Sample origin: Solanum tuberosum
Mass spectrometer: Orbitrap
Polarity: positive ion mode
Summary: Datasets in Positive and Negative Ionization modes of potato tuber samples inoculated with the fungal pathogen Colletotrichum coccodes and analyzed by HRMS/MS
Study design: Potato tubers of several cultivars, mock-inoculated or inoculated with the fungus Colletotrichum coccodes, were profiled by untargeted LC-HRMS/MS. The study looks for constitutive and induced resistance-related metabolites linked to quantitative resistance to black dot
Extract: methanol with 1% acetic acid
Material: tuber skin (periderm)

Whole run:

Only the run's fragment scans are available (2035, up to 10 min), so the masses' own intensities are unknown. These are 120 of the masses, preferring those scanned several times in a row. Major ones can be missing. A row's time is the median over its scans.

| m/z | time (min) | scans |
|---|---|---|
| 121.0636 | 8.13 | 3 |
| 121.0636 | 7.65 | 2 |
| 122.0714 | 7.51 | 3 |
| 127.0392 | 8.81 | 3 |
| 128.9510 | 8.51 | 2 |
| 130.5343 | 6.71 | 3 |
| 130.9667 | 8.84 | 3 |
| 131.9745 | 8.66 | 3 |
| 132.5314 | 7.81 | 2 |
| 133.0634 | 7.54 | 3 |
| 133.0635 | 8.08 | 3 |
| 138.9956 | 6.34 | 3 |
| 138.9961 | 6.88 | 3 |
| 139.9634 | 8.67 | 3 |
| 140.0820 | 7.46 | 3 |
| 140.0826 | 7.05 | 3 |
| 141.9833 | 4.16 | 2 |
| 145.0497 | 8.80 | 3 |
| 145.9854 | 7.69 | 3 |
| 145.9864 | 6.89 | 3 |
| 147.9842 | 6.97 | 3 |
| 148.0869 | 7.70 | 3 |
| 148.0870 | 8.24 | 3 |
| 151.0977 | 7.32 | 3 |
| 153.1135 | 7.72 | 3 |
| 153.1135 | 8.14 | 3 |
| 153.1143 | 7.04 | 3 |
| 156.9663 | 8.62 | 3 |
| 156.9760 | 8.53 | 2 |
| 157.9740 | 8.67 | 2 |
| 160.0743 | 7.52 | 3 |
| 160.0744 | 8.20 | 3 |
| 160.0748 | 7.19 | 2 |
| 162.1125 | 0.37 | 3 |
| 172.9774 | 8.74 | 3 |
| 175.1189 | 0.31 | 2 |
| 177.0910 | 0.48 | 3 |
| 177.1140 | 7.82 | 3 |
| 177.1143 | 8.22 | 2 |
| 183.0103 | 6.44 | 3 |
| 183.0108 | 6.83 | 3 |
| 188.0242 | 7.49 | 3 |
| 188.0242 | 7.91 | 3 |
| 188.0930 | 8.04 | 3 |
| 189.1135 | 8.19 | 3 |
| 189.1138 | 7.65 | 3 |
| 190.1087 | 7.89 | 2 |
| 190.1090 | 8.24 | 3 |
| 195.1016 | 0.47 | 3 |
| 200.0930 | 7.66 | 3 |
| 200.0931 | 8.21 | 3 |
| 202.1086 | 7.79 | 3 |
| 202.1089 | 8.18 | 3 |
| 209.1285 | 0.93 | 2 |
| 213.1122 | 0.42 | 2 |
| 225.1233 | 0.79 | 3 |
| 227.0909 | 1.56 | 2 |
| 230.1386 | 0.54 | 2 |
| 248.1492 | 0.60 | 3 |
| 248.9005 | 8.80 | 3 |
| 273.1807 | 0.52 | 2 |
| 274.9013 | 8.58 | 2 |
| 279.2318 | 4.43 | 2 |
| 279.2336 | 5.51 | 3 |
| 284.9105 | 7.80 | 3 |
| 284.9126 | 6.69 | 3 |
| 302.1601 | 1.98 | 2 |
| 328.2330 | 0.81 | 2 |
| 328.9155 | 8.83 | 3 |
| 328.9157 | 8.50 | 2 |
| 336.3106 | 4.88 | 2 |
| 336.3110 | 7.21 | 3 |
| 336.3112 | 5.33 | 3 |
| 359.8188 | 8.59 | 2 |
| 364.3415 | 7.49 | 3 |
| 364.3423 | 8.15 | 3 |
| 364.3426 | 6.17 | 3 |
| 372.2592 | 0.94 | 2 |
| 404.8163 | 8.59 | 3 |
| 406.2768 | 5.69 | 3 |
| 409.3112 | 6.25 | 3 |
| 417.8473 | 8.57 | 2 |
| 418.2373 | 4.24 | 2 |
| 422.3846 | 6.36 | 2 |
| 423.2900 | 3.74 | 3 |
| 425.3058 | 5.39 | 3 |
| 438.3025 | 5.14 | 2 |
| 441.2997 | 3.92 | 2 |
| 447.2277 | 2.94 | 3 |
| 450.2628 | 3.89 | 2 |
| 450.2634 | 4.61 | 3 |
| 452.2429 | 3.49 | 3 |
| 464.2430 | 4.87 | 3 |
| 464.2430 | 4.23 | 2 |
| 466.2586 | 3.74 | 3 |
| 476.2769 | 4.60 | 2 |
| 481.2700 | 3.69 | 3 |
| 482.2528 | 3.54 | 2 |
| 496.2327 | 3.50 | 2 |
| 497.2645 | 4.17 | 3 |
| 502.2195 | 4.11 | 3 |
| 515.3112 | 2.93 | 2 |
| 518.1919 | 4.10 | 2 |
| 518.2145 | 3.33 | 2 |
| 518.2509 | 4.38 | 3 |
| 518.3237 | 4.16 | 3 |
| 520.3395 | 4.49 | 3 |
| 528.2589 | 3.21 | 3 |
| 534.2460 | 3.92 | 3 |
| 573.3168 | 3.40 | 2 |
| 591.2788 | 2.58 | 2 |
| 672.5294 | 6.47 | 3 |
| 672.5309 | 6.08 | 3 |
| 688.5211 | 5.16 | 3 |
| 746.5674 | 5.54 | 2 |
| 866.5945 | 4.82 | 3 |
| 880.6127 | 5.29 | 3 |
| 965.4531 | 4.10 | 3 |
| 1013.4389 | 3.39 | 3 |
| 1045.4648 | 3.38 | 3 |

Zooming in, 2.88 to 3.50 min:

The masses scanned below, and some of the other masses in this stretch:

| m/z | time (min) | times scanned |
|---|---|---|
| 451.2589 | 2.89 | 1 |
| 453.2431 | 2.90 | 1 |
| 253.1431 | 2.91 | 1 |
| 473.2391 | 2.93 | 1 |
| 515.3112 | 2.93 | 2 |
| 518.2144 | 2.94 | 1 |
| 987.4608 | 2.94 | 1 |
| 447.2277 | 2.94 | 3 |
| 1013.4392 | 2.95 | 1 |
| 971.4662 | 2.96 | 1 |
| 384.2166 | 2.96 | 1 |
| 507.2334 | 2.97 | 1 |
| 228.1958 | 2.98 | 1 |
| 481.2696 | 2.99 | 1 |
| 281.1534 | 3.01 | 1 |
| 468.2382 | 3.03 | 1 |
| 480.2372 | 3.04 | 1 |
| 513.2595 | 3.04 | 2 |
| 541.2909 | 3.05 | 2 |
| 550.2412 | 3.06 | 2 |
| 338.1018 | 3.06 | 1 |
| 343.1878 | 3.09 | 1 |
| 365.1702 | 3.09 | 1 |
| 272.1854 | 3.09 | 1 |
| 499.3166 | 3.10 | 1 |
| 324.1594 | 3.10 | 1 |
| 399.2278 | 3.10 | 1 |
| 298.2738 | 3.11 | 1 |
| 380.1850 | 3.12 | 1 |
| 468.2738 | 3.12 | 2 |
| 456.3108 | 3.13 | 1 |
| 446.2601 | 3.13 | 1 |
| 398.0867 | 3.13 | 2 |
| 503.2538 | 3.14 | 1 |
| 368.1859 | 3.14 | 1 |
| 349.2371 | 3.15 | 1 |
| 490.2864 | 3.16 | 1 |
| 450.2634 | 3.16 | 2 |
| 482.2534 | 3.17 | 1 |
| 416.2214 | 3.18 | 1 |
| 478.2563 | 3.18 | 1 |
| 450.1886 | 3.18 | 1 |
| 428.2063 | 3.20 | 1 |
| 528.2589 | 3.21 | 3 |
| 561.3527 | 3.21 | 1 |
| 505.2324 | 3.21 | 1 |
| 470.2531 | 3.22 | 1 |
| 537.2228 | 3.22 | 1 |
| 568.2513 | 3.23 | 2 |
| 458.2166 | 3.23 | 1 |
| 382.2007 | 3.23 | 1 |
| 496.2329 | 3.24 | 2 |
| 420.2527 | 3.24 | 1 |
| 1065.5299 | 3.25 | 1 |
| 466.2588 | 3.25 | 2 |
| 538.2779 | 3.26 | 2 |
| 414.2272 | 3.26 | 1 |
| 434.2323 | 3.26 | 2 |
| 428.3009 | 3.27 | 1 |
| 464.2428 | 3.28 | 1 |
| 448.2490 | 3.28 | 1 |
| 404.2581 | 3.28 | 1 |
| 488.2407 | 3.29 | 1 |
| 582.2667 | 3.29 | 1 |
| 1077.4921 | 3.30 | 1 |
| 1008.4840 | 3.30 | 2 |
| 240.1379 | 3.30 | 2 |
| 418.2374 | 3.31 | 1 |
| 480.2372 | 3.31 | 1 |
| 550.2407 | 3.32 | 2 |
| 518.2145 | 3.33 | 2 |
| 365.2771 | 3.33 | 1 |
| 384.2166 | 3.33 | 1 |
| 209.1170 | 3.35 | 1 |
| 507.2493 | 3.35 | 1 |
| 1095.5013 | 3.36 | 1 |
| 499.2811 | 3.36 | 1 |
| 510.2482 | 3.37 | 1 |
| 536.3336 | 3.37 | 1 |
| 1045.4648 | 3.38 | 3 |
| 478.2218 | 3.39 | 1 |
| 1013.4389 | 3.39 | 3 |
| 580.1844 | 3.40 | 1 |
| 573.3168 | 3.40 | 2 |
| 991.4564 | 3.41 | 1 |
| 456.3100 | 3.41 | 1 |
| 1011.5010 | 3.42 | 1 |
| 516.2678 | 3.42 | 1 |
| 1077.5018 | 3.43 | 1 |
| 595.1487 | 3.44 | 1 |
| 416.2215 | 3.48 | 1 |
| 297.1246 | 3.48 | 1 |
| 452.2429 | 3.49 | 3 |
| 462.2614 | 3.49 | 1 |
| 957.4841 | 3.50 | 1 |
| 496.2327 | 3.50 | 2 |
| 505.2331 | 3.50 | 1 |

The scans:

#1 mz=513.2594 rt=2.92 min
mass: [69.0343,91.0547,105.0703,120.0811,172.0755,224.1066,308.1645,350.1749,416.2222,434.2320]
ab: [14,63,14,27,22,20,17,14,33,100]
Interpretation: C28H37N2O7+; most likely C28H33NO7 as [M+NH4]+. No structure assigned. Estimated probability 0.99.
Assigned peaks:
434.2320 = C27H32NO4+ loss of CH5NO3
416.2222 = C27H30NO3+
350.1749 = C22H24NO3+
308.1645 = C20H22NO2+
224.1066 = C15H14NO+
172.0755 = C11H10NO+
120.0811 = C8H10N+
105.0703 = C8H9+
91.0547 = C7H7+
69.0343 = C4H5O+
Ranked candidates for C28H33NO7 [M+NH4]+:
0.08 CC1=C(C)C2C(Cc3ccccc3)NC(=O)C23OC(=O)OC=CC(C)(O)C(=O)C(C)CC=CC3C1O
0.07 Cytochalasine, CC1CC=CC2C3OC3(C)C(C)C3C(Cc4ccccc4)NC(=O)C23OC(=O)OC=CC(C)(O)C1=O
0.85 other

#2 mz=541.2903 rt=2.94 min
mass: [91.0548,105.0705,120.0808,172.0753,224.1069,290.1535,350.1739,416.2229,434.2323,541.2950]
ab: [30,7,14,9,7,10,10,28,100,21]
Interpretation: C30H41N2O7+; most likely C30H37NO7 as [M+NH4]+. No structure assigned. Estimated probability 0.83.
Assigned peaks:
541.2950 = C30H41N2O7+ precursor
434.2323 = C27H32NO4+
416.2229 = C27H30NO3+
290.1535 = C20H20NO+
224.1069 = C15H14NO+
172.0753 = C11H10NO+
120.0808 = C8H10N+
105.0705 = C8H9+
91.0548 = C7H7+

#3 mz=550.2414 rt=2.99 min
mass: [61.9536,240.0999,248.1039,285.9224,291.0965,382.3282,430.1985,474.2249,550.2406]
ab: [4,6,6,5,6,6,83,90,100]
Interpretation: C29H37NNaO8+; most likely C29H37NO8 as [M+Na]+. No structure assigned. Estimated probability 0.94.
Assigned peaks:
550.2406 = C29H37NNaO8+ precursor
474.2249 = C27H33NNaO5+ loss of C2H4O3
430.1985 = C25H29NNaO4+
240.0999 = C13H15NNaO2+
Ranked candidates for C29H37NO8 [M+Na]+:
0.41 COC(=O)OC12C(=O)NC(Cc3ccccc3)C1C(C)C1(C)OC1C2C=CCC(C)C(=O)C(C)(O)CC=O
0.09 Cytochalasin Z19, C=C1C(C)C2C(Cc3ccccc3)NC(=O)C2(OC(=O)OC)C(C=CCC(C)C(=O)C(C)(O)CC=O)C1O
0.50 other

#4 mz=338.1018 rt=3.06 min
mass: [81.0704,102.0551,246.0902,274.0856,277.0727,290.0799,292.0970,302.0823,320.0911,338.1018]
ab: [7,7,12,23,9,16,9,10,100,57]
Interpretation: The ion is C19H16NO5+.

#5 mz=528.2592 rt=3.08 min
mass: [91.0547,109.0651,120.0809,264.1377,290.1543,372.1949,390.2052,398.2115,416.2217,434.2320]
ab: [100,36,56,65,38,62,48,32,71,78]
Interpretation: C29H38NO8+; most likely C29H37NO8 as [M+H]+. No structure assigned. Estimated probability 0.94. Likely class: Isoindoles and derivatives.
Assigned peaks:
434.2320 = C27H32NO4+ loss of C2H6O4
416.2217 = C27H30NO3+
398.2115 = C27H28NO2+
390.2052 = C22H30O6+•
372.1949 = C22H28O5+•
290.1543 = C20H20NO+
120.0809 = C8H10N+
109.0651 = C7H9O+
91.0547 = C7H7+
Ranked candidates for C29H37NO8 [M+H]+:
0.15 COC(=O)OC12C(=O)NC(Cc3ccccc3)C1C(C)C1(C)OC1C2C=CCC(C)C(=O)C(C)(O)CC=O
0.06 Cytochalasin Z19, C=C1C(C)C2C(Cc3ccccc3)NC(=O)C2(OC(=O)OC)C(C=CCC(C)C(=O)C(C)(O)CC=O)C1O
0.79 other

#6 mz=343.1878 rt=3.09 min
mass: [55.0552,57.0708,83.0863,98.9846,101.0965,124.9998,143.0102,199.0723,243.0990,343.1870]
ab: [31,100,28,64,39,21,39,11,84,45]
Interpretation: C14H32O7P+; most likely C14H31O7P as [M+H]+. No structure assigned. Estimated probability 0.96.
Assigned peaks:
343.1870 = C14H32O7P+ precursor
243.0990 = C8H20O6P+
143.0102 = C2H8O5P+
124.9998 = C2H6O4P+
101.0965 = C6H13O+
98.9846 = H4O4P+
83.0863 = C6H11+
57.0708 = C4H9+
55.0552 = C4H7+

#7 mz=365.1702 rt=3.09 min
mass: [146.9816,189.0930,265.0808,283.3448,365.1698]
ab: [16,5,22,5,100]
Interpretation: Appears at about the same time as scan 6, and the two masses fit one molecule, C14H31O7P, as [M+H]+ there and [M+Na]+ here. [M+Na]+ of C14H31O7P; best candidate, uncertain: bis(2-butoxyethyl) 2-hydroxyethyl phosphate, CCCCOCCOP(=O)(OCCO)OCCOCCCC. Estimated probability 0.56.
Assigned peaks:
365.1698 = C14H31NaO7P+ precursor
265.0808 = C8H19NaO6P+
146.9816 = C2H5NaO4P+
Ranked candidates for C14H31O7P [M+Na]+:
0.56 bis(2-butoxyethyl) 2-hydroxyethyl phosphate, CCCCOCCOP(=O)(OCCO)OCCOCCCC
0.04 1-butoxyethyl bis(1-ethoxyethyl) phosphate, CCCCOC(C)OP(=O)(OC(C)OCC)OC(C)OCC
0.40 other

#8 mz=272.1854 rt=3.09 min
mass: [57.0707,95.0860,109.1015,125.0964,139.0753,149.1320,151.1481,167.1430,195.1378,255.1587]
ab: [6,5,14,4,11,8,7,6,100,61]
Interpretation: The ion is C14H26NO4+. Estimated probability 1.00.
Assigned peaks:
255.1587 = C14H23O4+ loss of NH3
195.1378 = C12H19O2+ loss of C2H7NO2
167.1430 = C11H19O+
151.1481 = C11H19+
149.1320 = C11H17+
139.0753 = C8H11O2+
125.0964 = C8H13O+
109.1015 = C8H13+
95.0860 = C7H11+
57.0707 = C4H9+

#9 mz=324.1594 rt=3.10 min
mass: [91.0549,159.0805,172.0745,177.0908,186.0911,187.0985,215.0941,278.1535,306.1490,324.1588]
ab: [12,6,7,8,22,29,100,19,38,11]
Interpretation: C20H22NO3+; most likely C20H21NO3 as [M+H]+. No structure assigned. Estimated probability 0.80.
Assigned peaks:
324.1588 = C20H22NO3+ precursor
306.1490 = C20H20NO2+ loss of H2O
278.1535 = C19H20NO+ loss of CH2O2
215.0941 = C13H13NO2+•
186.0911 = C12H12NO+
177.0908 = C11H13O2+
159.0805 = C11H11O+
91.0549 = C7H7+

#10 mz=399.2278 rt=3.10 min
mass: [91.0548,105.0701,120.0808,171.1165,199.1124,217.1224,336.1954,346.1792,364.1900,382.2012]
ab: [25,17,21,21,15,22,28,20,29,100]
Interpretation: C23H31N2O4+; most likely C23H27NO4 as [M+NH4]+. No structure assigned. Estimated probability 0.96.
Assigned peaks:
382.2012 = C23H28NO4+ loss of NH3
336.1954 = C22H26NO2+ loss of CH5NO2
217.1224 = C14H17O2+
199.1124 = C14H15O+
171.1165 = C13H15+
120.0808 = C8H10N+
105.0701 = C8H9+
91.0548 = C7H7+

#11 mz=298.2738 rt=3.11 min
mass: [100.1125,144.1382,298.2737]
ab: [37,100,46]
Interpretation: Best structure, with high confidence: Spiroxamine, CCCN(CC)CC1COC2(CCC(C(C)(C)C)CC2)O1 (C18H35NO2, [M+H]+). Estimated probability 0.93. Likely class: Organooxygen compounds.
Assigned peaks:
298.2737 = C18H36NO2+ precursor
144.1382 = C8H18NO+
100.1125 = C6H14N+ (piece *CN(CC)CCC)
Ranked candidates for C18H35NO2 [M+H]+:
0.93 Spiroxamine, CCCN(CC)CC1COC2(CCC(C(C)(C)C)CC2)O1
0.07 other

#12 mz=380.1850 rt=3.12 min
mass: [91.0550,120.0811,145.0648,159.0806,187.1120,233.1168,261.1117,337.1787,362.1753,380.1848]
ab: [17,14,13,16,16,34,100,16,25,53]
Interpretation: The ion is C23H26NO4+. Estimated probability 0.95.
Assigned peaks:
380.1848 = C23H26NO4+ precursor
362.1753 = C23H24NO3+ loss of H2O
261.1117 = C15H17O4+
233.1168 = C14H17O3+
187.1120 = C13H15O+
159.0806 = C11H11O+
145.0648 = C10H9O+
120.0811 = C8H10N+
91.0550 = C7H7+

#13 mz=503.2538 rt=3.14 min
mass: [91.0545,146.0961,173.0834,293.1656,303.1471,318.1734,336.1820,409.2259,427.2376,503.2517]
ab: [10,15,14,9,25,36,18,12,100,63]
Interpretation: Candidate ion formulas, none certain: C30H35N2O5+ 0.60. Under C30H35N2O5+: assigned product ions: 427.2376 C28H31N2O2+, 336.1820 C18H26NO5+, 293.1656 C19H21N2O+, 146.0961 C10H12N+, 91.0545 C7H7+. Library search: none.

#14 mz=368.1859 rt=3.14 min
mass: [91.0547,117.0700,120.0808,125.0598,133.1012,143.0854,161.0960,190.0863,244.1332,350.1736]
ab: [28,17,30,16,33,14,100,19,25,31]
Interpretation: C22H26NO4+; most likely C22H25NO4 as [M+H]+. No structure assigned. Estimated probability 0.84.
Assigned peaks:
244.1332 = C15H18NO2+
190.0863 = C11H12NO2+
161.0960 = C11H13O+
143.0854 = C11H11+
133.1012 = C10H13+
125.0598 = C7H9O2+
120.0808 = C8H10N+
117.0700 = C9H9+
91.0547 = C7H7+

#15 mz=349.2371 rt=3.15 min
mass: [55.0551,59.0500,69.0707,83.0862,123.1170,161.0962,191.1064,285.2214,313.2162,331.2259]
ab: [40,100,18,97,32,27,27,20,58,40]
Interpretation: C21H33O4+; most likely C21H32O4 as [M+H]+. No structure assigned. Estimated probability 0.94.
Assigned peaks:
313.2162 = C21H29O2+ loss of 2 H2O
285.2214 = C20H29O+ loss of CH2O2 + H2O
191.1064 = C12H15O2+
161.0962 = C11H13O+
123.1170 = C9H15+
83.0862 = C6H11+
69.0707 = C5H9+
59.0500 = C3H7O+
55.0551 = C4H7+

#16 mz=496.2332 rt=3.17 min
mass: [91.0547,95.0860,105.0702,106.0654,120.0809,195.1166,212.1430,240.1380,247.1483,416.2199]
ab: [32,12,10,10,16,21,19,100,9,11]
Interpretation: C28H34NO7+; most likely C28H33NO7 as [M+H]+. No structure assigned. Estimated probability 0.96.
Assigned peaks:
416.2199 = C24H32O6+•
247.1483 = C19H19+
240.1380 = C16H18NO+
212.1430 = C15H18N+
195.1166 = C15H15+
120.0809 = C8H10N+
106.0654 = C7H8N+
105.0702 = C8H9+
95.0860 = C7H11+
91.0547 = C7H7+
Ranked candidates for C28H33NO7 [M+H]+:
0.22 CC1=C(C)C2C(Cc3ccccc3)NC(=O)C23OC(=O)OC=CC(C)(O)C(=O)C(C)CC=CC3C1O
0.13 Cytochalasine, CC1CC=CC2C3OC3(C)C(C)C3C(Cc4ccccc4)NC(=O)C23OC(=O)OC=CC(C)(O)C1=O
0.65 other

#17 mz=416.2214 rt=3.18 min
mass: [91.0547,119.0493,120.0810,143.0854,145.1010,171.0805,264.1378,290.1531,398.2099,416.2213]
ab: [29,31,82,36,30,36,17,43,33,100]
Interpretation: The ion is C27H30NO3+. Possibly formed in the source. Estimated probability 0.92.
Assigned peaks:
416.2213 = C27H30NO3+ precursor
171.0805 = C12H11O+
145.1010 = C11H13+
143.0854 = C11H11+
120.0810 = C8H10N+
119.0493 = C8H7O+
91.0547 = C7H7+

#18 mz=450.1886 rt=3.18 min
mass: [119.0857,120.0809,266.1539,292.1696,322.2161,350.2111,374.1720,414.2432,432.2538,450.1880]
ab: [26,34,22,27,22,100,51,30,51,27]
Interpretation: The ion is C24H29NNaO6+. This ion alone may not settle the call. Estimated probability 0.94.
Assigned peaks:
450.1880 = C24H29NNaO6+ precursor
374.1720 = C22H25NNaO3+ loss of C2H4O3
292.1696 = C20H22NO+
266.1539 = C18H20NO+
120.0809 = C8H10N+
119.0857 = C9H11+

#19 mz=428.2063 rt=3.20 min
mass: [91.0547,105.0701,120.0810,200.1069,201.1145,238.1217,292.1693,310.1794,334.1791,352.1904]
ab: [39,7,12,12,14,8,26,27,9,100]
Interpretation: C24H30NO6+; most likely C24H29NO6 as [M+H]+. No structure assigned. Estimated probability 0.91.
Assigned peaks:
352.1904 = C22H26NO3+ loss of C2H4O3
310.1794 = C17H26O5+•
292.1693 = C20H22NO+
201.1145 = C13H15NO+•
200.1069 = C13H14NO+
120.0810 = C8H10N+
105.0701 = C8H9+
91.0547 = C7H7+

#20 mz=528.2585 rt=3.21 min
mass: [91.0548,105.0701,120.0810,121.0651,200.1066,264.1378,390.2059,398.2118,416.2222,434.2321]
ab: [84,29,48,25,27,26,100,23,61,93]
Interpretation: C29H38NO8+; most likely C29H37NO8 as [M+H]+. No structure assigned. Estimated probability 0.96.
Assigned peaks:
434.2321 = C27H32NO4+ loss of C2H6O4
416.2222 = C27H30NO3+
398.2118 = C27H28NO2+
390.2059 = C25H28NO3+
264.1378 = C18H18NO+
200.1066 = C13H14NO+
121.0651 = C8H9O+
120.0810 = C8H10N+
105.0701 = C8H9+
91.0548 = C7H7+
Ranked candidates for C29H37NO8 [M+H]+:
0.15 COC(=O)OC12C(=O)NC(Cc3ccccc3)C1C(C)C1(C)OC1C2C=CCC(C)C(=O)C(C)(O)CC=O
0.06 Cytochalasin Z19, C=C1C(C)C2C(Cc3ccccc3)NC(=O)C2(OC(=O)OC)C(C=CCC(C)C(=O)C(C)(O)CC=O)C1O
0.79 other

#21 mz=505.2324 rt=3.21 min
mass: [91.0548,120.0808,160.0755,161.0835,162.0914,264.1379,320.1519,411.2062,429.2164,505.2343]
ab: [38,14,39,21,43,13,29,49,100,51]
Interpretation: Ion formula probably C29H33N2O6+. Estimated probability 0.63.
Assigned peaks:
505.2343 = C29H33N2O6+ precursor
411.2062 = C27H27N2O2+ loss of C2H6O4
320.1519 = C20H20N2O2+•
264.1379 = C18H18NO+
162.0914 = C10H12NO+
161.0835 = C10H11NO+•
160.0755 = C10H10NO+
120.0808 = C8H10N+
91.0548 = C7H7+

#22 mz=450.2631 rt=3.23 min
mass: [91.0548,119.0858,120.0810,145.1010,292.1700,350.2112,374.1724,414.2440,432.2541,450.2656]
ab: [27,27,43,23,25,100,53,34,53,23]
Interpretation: The ion is C28H36NO4+. Estimated probability 1.00.
Assigned peaks:
450.2656 = C28H36NO4+ precursor
432.2541 = C28H34NO3+ loss of H2O
414.2440 = C28H32NO2+ loss of 2 H2O
350.2112 = C23H28NO2+
292.1700 = C20H22NO+
145.1010 = C11H13+
120.0810 = C8H10N+
119.0858 = C9H11+
91.0548 = C7H7+

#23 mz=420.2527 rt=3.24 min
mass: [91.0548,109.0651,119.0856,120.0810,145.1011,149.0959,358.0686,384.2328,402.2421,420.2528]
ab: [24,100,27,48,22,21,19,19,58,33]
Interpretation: The ion is C27H34NO3+. Estimated probability 0.98.
Assigned peaks:
420.2528 = C27H34NO3+ precursor
402.2421 = C27H32NO2+ loss of H2O
384.2328 = C27H30NO+ loss of 2 H2O
149.0959 = C10H13O+
145.1011 = C11H13+
120.0810 = C8H10N+
119.0856 = C9H11+
109.0651 = C7H9O+
91.0548 = C7H7+

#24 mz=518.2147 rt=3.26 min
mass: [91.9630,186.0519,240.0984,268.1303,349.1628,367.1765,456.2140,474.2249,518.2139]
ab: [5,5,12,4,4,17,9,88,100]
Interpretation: Tentatively Cytochalasine, CC1CC=CC2C3OC3(C)C(C)C3C(Cc4ccccc4)NC(=O)C23OC(=O)OC=CC(C)(O)C1=O or a related isomer (C28H33NO7, [M+Na]+). Estimated probability 0.66.
Assigned peaks:
518.2139 = C28H33NNaO7+ precursor
474.2249 = C27H33NNaO5+ loss of CO2
456.2140 = C27H31NNaO4+ loss of CH2O3
367.1765 = C19H27O7+
349.1628 = C17H26NaO6+
Ranked candidates for C28H33NO7 [M+Na]+:
0.37 Cytochalasine, CC1CC=CC2C3OC3(C)C(C)C3C(Cc4ccccc4)NC(=O)C23OC(=O)OC=CC(C)(O)C1=O
0.09 CC1=C2C(Cc3ccccc3)NC(=O)C23OC(=O)OC=CC(C)(O)C(=O)C(C)CC=CC3C(O)C1C
0.07 Phenochalasin A, CC1=CC2C=CCC(C)C(=O)C(C)(O)C=COC(=O)OC23C(=O)NC(Cc2ccc(O)cc2)C3C1C
0.03 CC1C=COC(=O)OC23C(=O)NC(Cc4ccc(O)cc4)C2C(C)C2(C)OC2C3C=CCC(C)C1=O (in silico)
0.44 other

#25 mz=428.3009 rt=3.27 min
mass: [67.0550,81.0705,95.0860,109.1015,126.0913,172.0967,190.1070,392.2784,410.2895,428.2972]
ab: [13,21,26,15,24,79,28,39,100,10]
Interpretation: The ion is C23H42NO6+. Estimated probability 0.99.
Assigned peaks:
428.2972 = C23H42NO6+ precursor
410.2895 = C23H40NO5+ loss of H2O
190.1070 = C8H16NO4+
172.0967 = C8H14NO3+
126.0913 = C7H12NO+
109.1015 = C8H13+
95.0860 = C7H11+
81.0705 = C6H9+
67.0550 = C5H7+

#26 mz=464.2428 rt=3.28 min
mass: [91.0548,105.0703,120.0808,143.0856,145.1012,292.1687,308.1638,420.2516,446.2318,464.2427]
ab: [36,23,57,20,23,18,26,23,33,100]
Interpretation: The ion is C28H34NO5+. Estimated probability 0.98.
Assigned peaks:
464.2427 = C28H34NO5+ precursor
446.2318 = C28H32NO4+ loss of H2O
308.1638 = C17H24O5+•
292.1687 = C17H24O4+•
145.1012 = C11H13+
143.0856 = C11H11+
120.0808 = C8H10N+
105.0703 = C8H9+
91.0548 = C7H7+

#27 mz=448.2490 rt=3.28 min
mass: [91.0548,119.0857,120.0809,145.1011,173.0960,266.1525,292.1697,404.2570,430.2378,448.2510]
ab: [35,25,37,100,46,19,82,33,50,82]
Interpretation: The ion is C28H34NO4+. Possibly formed in the source. Estimated probability 1.00.
Assigned peaks:
448.2510 = C28H34NO4+ precursor
430.2378 = C28H32NO3+ loss of H2O
292.1697 = C20H22NO+
266.1525 = C15H22O4+•
173.0960 = C12H13O+
145.1011 = C11H13+
120.0809 = C8H10N+
119.0857 = C9H11+
91.0548 = C7H7+

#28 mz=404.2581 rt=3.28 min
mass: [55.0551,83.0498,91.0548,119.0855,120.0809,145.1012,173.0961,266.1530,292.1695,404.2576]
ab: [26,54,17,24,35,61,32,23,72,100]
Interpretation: The ion is C27H34NO2+. Possibly formed in the source. Estimated probability 0.93.
Assigned peaks:
404.2576 = C27H34NO2+ precursor
292.1695 = C20H22NO+
173.0961 = C12H13O+
145.1012 = C11H13+
120.0809 = C8H10N+
119.0855 = C9H11+
91.0548 = C7H7+
83.0498 = C5H7O+
55.0551 = C4H7+

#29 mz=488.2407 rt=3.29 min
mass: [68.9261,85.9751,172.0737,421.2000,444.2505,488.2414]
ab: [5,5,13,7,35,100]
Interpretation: The ion is C28H35NNaO5+. This ion alone may not settle the call. Estimated probability 0.98.
Assigned peaks:
488.2414 = C28H35NNaO5+ precursor
444.2505 = C27H35NNaO3+ loss of CO2
421.2000 = C24H30NaO5+ loss of C4H5N
172.0737 = C9H11NNaO+

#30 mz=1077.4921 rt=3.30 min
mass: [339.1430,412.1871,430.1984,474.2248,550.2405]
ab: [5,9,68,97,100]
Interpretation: C58H74N2NaO16+; most likely C29H37NO8 as [2M+Na]+. No structure assigned. Estimated probability 0.89. Likely class: Isoindoles and derivatives. This ion alone may not settle the call.
Assigned peaks:
474.2248 = C27H33NNaO5+
430.1984 = C25H29NNaO4+
339.1430 = C15H24NaO7+

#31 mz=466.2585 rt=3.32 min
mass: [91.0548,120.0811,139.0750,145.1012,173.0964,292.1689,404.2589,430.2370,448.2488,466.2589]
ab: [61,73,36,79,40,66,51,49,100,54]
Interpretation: The ion is C28H36NO5+. Estimated probability 1.00.
Assigned peaks:
466.2589 = C28H36NO5+ precursor
448.2488 = C28H34NO4+ loss of H2O
430.2370 = C28H32NO3+ loss of 2 H2O
404.2589 = C27H34NO2+ loss of CH2O3
173.0964 = C12H13O+
145.1012 = C11H13+
139.0750 = C8H11O2+
120.0811 = C8H10N+
91.0548 = C7H7+

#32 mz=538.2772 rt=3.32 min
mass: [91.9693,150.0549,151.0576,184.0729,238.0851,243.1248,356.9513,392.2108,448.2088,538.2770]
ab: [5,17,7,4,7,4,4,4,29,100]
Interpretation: Ion formula probably C29H41NNaO7+. Estimated probability 0.66.
Assigned peaks:
538.2770 = C29H41NNaO7+ precursor
448.2088 = C25H31NNaO5+ loss of C4H10O2
238.0851 = C13H13NNaO2+
150.0549 = C8H8NO2+

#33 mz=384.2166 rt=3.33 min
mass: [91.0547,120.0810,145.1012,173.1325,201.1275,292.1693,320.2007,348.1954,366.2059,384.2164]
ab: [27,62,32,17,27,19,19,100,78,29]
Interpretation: The ion is C23H30NO4+. Estimated probability 0.99.
Assigned peaks:
384.2164 = C23H30NO4+ precursor
366.2059 = C23H28NO3+ loss of H2O
348.1954 = C23H26NO2+ loss of 2 H2O
320.2007 = C22H26NO+ loss of CH2O2 + H2O
292.1693 = C20H22NO+ loss of C3H8O3
201.1275 = C14H17O+
173.1325 = C13H17+
145.1012 = C11H13+
120.0810 = C8H10N+
91.0547 = C7H7+

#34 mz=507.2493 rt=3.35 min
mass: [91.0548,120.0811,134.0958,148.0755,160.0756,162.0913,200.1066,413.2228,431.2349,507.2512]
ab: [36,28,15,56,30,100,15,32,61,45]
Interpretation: Ion formula probably C29H35N2O6+. Estimated probability 0.58.
Assigned peaks:
507.2512 = C29H35N2O6+ precursor
431.2349 = C27H31N2O3+ loss of C2H4O3
413.2228 = C27H29N2O2+ loss of C2H6O4
200.1066 = C13H14NO+
162.0913 = C10H12NO+
160.0756 = C10H10NO+
148.0755 = C9H10NO+
134.0958 = C9H12N+
120.0811 = C8H10N+
91.0548 = C7H7+
Ranked candidates for C29H34N2O6 [M+H]+:
0.38 O=C(Nc1ccc2c(c1)C1CC(CC(=O)N3CCc4ccccc4C3)OC(CO)C1O2)C1CCOCC1
0.04 C=CCC(C=CCC(=O)N1CCOC1(O)Cc1ccccc1)C(=O)N1CCOC1(O)Cc1ccccc1
0.58 other

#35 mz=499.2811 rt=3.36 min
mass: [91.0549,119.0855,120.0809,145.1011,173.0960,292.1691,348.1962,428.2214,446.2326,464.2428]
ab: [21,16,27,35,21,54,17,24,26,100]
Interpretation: C28H39N2O6+; most likely C28H35NO6 as [M+NH4]+. No structure assigned. Estimated probability 0.97.
Assigned peaks:
464.2428 = C28H34NO5+ loss of H2O + NH3
446.2326 = C28H32NO4+ loss of 2 H2O + NH3
428.2214 = C28H30NO3+
348.1962 = C23H26NO2+
173.0960 = C12H13O+
145.1011 = C11H13+
120.0809 = C8H10N+
119.0855 = C9H11+
91.0549 = C7H7+

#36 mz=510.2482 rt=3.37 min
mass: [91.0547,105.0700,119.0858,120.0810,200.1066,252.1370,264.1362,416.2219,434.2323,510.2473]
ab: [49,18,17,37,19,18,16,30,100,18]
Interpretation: Comes out with scan 30, and together they fit one molecule, C29H37NO8, as [2M+Na]+ there and [M+H-H2O]+ here. The ion is then C29H36NO7+.
Assigned peaks:
510.2473 = C29H36NO7+ precursor
434.2323 = C27H32NO4+ loss of C2H4O3
416.2219 = C27H30NO3+ loss of C2H6O4
264.1362 = C15H20O4+•
252.1370 = C14H20O4+•
200.1066 = C13H14NO+
120.0810 = C8H10N+
119.0858 = C9H11+
105.0700 = C8H9+
91.0547 = C7H7+

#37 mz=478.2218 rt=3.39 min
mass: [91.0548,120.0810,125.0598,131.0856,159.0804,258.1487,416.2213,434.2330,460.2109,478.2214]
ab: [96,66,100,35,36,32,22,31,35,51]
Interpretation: The ion is C28H32NO6+. Estimated probability 1.00.
Assigned peaks:
478.2214 = C28H32NO6+ precursor
434.2330 = C27H32NO4+ loss of CO2
416.2213 = C27H30NO3+ loss of CH2O3
258.1487 = C16H20NO2+
159.0804 = C11H11O+
131.0856 = C10H11+
125.0598 = C7H9O2+
120.0810 = C8H10N+
91.0548 = C7H7+

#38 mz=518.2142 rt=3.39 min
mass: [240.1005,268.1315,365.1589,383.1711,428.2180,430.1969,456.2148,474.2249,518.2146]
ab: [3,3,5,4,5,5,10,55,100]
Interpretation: The ion is C28H33NNaO7+. Possibly formed in the source. Estimated probability 1.00.
Assigned peaks:
518.2146 = C28H33NNaO7+ precursor
474.2249 = C27H33NNaO5+ loss of CO2
456.2148 = C27H31NNaO4+ loss of CH2O3
268.1315 = C15H19NNaO2+
240.1005 = C13H15NNaO2+

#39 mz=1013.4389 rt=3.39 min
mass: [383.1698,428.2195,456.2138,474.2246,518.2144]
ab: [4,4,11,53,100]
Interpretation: Comes out with scan 24, and the two masses fit one molecule, C28H33NO7, as [M+Na]+ there and [2M+Na]+ here. So this ion is probably C56H66N2NaO14+.
Assigned peaks:
456.2138 = C27H31NNaO4+
428.2195 = C26H31NNaO3+

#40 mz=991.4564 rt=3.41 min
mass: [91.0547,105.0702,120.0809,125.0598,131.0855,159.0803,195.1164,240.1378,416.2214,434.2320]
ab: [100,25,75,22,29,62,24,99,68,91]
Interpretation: [2M+H]+ of C28H33NO7; probably Cytochalasine, CC1CC=CC2C3OC3(C)C(C)C3C(Cc4ccccc4)NC(=O)C23OC(=O)OC=CC(C)(O)C1=O or a near isomer. Estimated probability 0.76. Likely class: Cytochalasans. This ion alone may not settle the call.
Assigned peaks:
434.2320 = C27H32NO4+
416.2214 = C27H30NO3+
195.1164 = C15H15+
159.0803 = C11H11O+
131.0855 = C10H11+
125.0598 = C7H9O2+
120.0809 = C8H10N+
105.0702 = C8H9+
91.0547 = C7H7+

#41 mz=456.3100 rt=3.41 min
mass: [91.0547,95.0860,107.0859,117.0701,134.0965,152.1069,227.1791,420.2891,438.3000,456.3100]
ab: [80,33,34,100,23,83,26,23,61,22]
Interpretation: The ion is C28H42NO4+. Estimated probability 0.99.
Assigned peaks:
456.3100 = C28H42NO4+ precursor
438.3000 = C28H40NO3+ loss of H2O
420.2891 = C28H38NO2+ loss of 2 H2O
227.1791 = C17H23+
152.1069 = C9H14NO+
134.0965 = C9H12N+
117.0701 = C9H9+
107.0859 = C8H11+
95.0860 = C7H11+
91.0547 = C7H7+

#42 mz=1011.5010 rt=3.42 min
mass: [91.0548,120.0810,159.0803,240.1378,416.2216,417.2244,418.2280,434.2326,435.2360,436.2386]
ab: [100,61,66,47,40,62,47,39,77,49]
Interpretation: Small ions: 120.0810 C8H10N+, 91.0548 C7H7+. Possible markers: 120.0810 (phenylalanine immonium), 91.0548 (benzyl or tropylium). Formula: undetermined. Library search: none.

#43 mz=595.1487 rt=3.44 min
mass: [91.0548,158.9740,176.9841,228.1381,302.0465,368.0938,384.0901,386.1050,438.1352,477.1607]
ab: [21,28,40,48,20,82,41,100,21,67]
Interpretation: Small ions: 91.0548 C7H7+. Possible markers: 91.0548 (benzyl or tropylium). Formula: undetermined. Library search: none.

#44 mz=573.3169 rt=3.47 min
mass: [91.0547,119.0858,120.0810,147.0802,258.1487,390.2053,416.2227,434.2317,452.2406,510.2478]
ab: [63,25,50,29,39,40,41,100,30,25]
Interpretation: Ion formula probably C31H45N2O8+. Estimated probability 0.59.
Assigned peaks:
510.2478 = C29H36NO7+
452.2406 = C24H36O8+•
434.2317 = C24H34O7+•
390.2053 = C22H30O6+•
258.1487 = C16H20NO2+
147.0802 = C10H11O+
120.0810 = C8H10N+
119.0858 = C9H11+
91.0547 = C7H7+

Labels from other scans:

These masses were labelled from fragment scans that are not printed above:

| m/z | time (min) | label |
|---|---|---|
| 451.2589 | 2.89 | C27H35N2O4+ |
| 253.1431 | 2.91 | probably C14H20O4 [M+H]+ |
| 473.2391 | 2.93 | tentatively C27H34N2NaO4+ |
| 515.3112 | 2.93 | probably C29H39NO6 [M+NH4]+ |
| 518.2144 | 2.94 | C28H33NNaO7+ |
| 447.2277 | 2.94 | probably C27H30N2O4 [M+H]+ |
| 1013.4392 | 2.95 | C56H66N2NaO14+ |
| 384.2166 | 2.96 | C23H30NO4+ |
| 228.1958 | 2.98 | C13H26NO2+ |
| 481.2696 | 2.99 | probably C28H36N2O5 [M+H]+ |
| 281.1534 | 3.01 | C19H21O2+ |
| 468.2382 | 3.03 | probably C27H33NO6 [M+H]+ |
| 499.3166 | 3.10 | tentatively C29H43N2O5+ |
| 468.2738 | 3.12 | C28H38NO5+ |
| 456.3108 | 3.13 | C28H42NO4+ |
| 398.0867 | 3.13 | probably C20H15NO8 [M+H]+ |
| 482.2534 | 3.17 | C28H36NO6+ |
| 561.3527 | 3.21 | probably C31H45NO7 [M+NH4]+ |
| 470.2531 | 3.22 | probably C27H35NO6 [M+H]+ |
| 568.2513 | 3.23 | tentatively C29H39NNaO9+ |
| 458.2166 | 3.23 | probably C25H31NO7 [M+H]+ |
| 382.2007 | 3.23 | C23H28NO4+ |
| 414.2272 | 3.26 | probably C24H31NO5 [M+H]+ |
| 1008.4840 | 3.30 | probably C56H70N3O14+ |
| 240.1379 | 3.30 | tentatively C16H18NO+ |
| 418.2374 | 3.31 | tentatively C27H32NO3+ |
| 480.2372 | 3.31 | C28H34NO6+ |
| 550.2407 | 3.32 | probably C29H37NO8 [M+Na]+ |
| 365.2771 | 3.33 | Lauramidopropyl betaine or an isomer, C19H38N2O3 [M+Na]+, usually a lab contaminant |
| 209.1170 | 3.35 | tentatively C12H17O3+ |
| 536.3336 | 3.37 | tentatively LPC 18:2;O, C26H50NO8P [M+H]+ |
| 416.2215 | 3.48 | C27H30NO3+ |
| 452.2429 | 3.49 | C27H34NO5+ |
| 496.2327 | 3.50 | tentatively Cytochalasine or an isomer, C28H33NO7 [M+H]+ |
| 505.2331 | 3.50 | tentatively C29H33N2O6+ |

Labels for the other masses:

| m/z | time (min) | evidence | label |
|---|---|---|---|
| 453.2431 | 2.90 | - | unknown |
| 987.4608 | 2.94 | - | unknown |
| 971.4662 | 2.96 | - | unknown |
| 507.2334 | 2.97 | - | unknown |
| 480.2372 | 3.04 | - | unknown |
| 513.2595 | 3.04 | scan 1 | probably C28H33NO7 [M+NH4]+ |
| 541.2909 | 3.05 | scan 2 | probably C30H37NO7 [M+NH4]+ |
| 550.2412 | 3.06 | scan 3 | probably C29H37NO8 [M+Na]+ |
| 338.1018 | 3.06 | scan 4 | probably C19H16NO5+ |
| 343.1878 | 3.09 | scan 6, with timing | probably [M+H]+ of the molecule that gives 365.1702 (tentatively bis(2-butoxyethyl) 2-hydroxyethyl phosphate), usually a lab contaminant |
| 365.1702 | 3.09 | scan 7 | tentatively bis(2-butoxyethyl) 2-hydroxyethyl phosphate, C14H31O7P [M+Na]+, usually a lab contaminant |
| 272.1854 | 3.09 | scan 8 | C14H26NO4+ |
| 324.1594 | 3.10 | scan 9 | probably C20H21NO3 [M+H]+ |
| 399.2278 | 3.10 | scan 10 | probably C23H27NO4 [M+NH4]+ |
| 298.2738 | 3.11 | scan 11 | Spiroxamine, C18H35NO2 [M+H]+ |
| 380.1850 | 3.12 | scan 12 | C23H26NO4+ |
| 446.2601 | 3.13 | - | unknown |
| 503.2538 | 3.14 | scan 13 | unknown |
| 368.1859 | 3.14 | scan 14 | probably C22H25NO4 [M+H]+ |
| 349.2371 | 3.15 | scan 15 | probably C21H32O4 [M+H]+ |
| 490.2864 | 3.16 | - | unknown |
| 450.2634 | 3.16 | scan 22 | C28H36NO4+ |
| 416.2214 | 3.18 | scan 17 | C27H30NO3+ |
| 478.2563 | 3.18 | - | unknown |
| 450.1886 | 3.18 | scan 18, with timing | probably [M+Na]+ of the molecule that gives 428.2063 (C24H29NO6) |
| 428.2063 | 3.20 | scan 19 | probably C24H29NO6 [M+H]+ |
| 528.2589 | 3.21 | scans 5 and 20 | probably C29H37NO8 [M+H]+ |
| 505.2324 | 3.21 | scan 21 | tentatively C29H33N2O6+ |
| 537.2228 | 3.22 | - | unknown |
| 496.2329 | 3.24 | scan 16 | probably C28H33NO7 [M+H]+ |
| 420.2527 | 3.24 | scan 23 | C27H34NO3+ |
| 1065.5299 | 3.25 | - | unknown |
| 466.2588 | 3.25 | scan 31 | C28H36NO5+ |
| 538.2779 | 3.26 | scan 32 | tentatively C29H41NNaO7+ |
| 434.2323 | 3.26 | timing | probably [M+H-2H2O]+ of the molecule that gives 470.2531 (C27H35NO6) |
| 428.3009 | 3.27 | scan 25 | C23H42NO6+ |
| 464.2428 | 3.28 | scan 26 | C28H34NO5+ |
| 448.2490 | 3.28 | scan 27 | C28H34NO4+ |
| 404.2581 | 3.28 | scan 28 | C27H34NO2+ |
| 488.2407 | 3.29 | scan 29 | probably C28H35NNaO5+ |
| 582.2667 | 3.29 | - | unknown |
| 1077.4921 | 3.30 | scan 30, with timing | probably [2M+Na]+ of the molecule that gives 550.2407 (C29H37NO8) |
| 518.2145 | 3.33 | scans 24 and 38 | tentatively Cytochalasine or an isomer, C28H33NO7 [M+Na]+ |
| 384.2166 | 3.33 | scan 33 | C23H30NO4+ |
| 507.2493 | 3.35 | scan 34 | tentatively C29H35N2O6+ |
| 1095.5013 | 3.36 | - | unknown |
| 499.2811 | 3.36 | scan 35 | probably C28H35NO6 [M+NH4]+ |
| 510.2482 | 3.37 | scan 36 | C29H36NO7+ |
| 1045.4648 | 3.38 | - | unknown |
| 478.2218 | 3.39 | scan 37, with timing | probably [M+H-H2O]+ of the molecule that gives 991.4564 (likely Cytochalasine or an isomer) |
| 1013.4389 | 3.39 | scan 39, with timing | probably [2M+Na]+ of the molecule that gives 991.4564 (likely Cytochalasine or an isomer) |
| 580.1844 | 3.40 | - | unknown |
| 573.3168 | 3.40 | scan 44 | tentatively C31H45N2O8+ |
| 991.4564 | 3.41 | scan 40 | likely Cytochalasine or an isomer, C28H33NO7 [2M+H]+ |
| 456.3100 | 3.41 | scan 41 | C28H42NO4+ |
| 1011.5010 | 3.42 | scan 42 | unknown |
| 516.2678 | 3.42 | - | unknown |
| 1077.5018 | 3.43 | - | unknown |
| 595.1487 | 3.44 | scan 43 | unknown |
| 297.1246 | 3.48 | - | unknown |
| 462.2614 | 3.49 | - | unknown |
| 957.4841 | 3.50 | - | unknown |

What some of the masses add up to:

- At 3.09 min, 2 masses probably come from one molecule, tentatively bis(2-butoxyethyl) 2-hydroxyethyl phosphate (C14H31O7P), usually a lab contaminant: 365.1702 [M+Na]+ and 343.1878 [M+H]+.
- At 3.20 min, 2 masses probably come from one molecule, C24H29NO6: 428.2063 [M+H]+ and 450.1886 [M+Na]+.
- At 3.22 min, 2 masses probably come from one molecule, C27H35NO6: 470.2531 [M+H]+ and 434.2323 [M+H-2H2O]+.
- At 3.32 min, 2 masses probably come from one molecule, C29H37NO8: 550.2407 [M+Na]+ and 1077.4921 [2M+Na]+.
- At 3.41 min, 3 masses probably come from one molecule, likely Cytochalasine or an isomer (C28H33NO7): 991.4564 [2M+H]+, 478.2218 [M+H-H2O]+ and 1013.4389 [2M+Na]+.